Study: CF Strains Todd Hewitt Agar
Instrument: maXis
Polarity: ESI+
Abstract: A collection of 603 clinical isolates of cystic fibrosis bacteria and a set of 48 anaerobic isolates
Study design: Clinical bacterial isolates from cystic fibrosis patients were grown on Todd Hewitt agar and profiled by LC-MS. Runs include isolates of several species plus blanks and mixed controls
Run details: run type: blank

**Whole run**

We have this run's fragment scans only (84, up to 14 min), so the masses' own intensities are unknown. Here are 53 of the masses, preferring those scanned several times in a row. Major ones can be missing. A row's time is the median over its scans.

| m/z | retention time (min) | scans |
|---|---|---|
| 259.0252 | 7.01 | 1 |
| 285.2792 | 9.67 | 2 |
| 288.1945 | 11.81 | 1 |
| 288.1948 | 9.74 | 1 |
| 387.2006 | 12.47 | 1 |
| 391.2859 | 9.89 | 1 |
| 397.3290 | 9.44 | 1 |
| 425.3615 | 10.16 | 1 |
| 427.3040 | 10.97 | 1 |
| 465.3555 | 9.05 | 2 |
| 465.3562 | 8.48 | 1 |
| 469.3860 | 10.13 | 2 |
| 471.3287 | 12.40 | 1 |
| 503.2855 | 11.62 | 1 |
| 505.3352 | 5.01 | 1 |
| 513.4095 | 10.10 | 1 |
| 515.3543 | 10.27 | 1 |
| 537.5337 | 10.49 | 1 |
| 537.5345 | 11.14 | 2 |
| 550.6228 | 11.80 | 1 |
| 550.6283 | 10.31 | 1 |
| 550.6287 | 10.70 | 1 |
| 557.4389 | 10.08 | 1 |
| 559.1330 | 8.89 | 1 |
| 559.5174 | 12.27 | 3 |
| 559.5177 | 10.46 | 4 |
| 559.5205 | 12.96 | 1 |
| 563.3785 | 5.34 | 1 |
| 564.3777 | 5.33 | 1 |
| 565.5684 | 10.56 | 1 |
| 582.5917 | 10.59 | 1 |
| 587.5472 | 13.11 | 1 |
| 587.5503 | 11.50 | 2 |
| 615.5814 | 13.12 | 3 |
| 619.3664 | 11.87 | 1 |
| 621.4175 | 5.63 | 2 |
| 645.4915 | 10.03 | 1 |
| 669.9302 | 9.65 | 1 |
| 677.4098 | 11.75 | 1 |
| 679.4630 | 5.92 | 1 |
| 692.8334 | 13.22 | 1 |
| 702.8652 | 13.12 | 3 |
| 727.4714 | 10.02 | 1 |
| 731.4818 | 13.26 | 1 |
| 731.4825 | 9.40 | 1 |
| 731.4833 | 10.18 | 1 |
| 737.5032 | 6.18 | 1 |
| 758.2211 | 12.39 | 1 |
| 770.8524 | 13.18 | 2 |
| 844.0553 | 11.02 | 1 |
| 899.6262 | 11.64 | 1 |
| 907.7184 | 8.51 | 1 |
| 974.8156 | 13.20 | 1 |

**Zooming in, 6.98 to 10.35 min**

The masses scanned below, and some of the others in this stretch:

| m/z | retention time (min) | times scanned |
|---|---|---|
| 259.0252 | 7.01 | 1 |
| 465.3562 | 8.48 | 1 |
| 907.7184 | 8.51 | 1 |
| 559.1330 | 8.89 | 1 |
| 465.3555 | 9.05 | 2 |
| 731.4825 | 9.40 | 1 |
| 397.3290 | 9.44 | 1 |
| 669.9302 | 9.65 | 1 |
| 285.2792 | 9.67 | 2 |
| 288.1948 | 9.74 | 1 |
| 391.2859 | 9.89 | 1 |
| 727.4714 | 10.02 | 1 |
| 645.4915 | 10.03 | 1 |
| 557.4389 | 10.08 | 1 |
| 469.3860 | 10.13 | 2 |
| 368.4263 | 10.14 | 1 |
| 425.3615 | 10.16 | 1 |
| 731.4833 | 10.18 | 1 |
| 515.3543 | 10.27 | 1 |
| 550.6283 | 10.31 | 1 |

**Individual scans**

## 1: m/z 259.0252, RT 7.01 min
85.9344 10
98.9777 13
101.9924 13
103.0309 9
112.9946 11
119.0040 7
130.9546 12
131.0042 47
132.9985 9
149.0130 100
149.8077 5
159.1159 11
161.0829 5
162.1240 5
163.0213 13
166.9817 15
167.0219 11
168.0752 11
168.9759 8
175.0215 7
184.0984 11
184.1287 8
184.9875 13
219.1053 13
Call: Reads as metal adduct ion.

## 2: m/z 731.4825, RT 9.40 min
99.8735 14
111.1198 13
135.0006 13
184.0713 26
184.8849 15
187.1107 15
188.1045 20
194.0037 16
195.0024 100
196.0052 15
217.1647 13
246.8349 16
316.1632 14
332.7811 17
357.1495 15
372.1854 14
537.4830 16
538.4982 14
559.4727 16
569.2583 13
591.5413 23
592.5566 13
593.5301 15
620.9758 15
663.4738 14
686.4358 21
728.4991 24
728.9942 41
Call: Tentative composition C37H73NaO10P+.

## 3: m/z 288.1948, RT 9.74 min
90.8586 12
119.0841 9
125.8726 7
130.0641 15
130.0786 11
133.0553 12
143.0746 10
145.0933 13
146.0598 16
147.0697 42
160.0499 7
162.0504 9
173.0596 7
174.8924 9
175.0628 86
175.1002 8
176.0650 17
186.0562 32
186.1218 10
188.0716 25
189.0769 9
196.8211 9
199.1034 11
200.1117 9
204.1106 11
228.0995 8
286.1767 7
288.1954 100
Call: The ion is C18H26NO2+.

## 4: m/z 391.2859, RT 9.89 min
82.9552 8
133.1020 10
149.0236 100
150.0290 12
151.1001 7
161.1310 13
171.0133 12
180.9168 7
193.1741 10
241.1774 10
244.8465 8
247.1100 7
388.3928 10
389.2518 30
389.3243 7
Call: [M+H]+ of C24H38O4; a weak lead is Dioctyl Phthalate, CCCCCCCCOC(=O)c1ccccc1C(=O)OCCCCCCCC or something close to it. Likely class: Benzene and substituted derivatives.
Peaks:
m/z 241.1774 C14H25O3+
m/z 161.1310 C12H17+
m/z 149.0236 C8H5O3+
m/z 133.1020 C10H13+

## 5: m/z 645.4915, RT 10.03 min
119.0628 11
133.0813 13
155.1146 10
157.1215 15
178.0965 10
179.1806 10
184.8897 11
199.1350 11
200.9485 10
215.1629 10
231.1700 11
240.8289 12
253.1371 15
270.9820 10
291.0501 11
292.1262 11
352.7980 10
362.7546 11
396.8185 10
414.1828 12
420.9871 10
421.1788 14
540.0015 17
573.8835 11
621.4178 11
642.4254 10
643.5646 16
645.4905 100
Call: Tentative composition C34H70NaO9+. Another ion of the same compound would help confirm this. Some main peaks are unassigned, so the spectrum may be mixed.

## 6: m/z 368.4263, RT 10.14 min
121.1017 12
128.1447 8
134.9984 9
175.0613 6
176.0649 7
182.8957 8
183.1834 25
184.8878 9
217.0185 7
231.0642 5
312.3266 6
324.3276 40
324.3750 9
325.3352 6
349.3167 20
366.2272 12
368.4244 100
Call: Tentative composition C25H54N+. This scan alone may not settle the call.

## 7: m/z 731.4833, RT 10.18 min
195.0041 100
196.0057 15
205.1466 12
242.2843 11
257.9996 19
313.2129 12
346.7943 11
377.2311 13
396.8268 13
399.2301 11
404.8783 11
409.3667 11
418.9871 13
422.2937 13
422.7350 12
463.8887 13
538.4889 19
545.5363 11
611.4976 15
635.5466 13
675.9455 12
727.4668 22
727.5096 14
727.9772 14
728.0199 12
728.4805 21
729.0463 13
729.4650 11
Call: Tentative composition C37H73NaO10P+.

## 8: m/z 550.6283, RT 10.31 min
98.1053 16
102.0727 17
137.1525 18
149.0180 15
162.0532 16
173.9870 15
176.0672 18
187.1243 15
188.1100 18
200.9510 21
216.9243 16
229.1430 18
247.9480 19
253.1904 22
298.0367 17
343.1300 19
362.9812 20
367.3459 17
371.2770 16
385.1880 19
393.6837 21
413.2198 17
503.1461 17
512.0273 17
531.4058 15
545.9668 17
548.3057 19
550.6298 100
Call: Tentative composition C38H80N+. Some main peaks are unassigned, so the spectrum may be mixed.

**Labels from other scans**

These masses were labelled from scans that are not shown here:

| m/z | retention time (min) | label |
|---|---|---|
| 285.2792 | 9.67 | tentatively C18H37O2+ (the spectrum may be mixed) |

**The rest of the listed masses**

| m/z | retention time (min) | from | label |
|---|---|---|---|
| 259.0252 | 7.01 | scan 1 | probably a metal adduct ion |
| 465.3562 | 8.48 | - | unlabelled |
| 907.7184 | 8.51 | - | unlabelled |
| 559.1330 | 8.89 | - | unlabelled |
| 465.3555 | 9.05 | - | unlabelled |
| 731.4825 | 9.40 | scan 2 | tentatively C37H73NaO10P+ |
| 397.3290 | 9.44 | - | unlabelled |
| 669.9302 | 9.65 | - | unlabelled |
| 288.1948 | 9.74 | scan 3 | probably C18H26NO2+ |
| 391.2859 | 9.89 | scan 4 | tentatively Dioctyl Phthalate or an isomer, C24H38O4 [M+H]+, usually a lab contaminant |
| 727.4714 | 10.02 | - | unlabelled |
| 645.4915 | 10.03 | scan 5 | tentatively C34H70NaO9+ (the spectrum may be mixed) |
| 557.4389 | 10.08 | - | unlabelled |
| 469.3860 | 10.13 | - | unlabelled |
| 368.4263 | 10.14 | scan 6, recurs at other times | tentatively C25H54N+ (perhaps background, or a peak's tail) |
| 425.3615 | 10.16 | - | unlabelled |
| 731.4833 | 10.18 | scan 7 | tentatively C37H73NaO10P+ |
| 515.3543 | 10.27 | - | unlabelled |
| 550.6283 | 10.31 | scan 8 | tentatively C38H80N+ (the spectrum may be mixed) |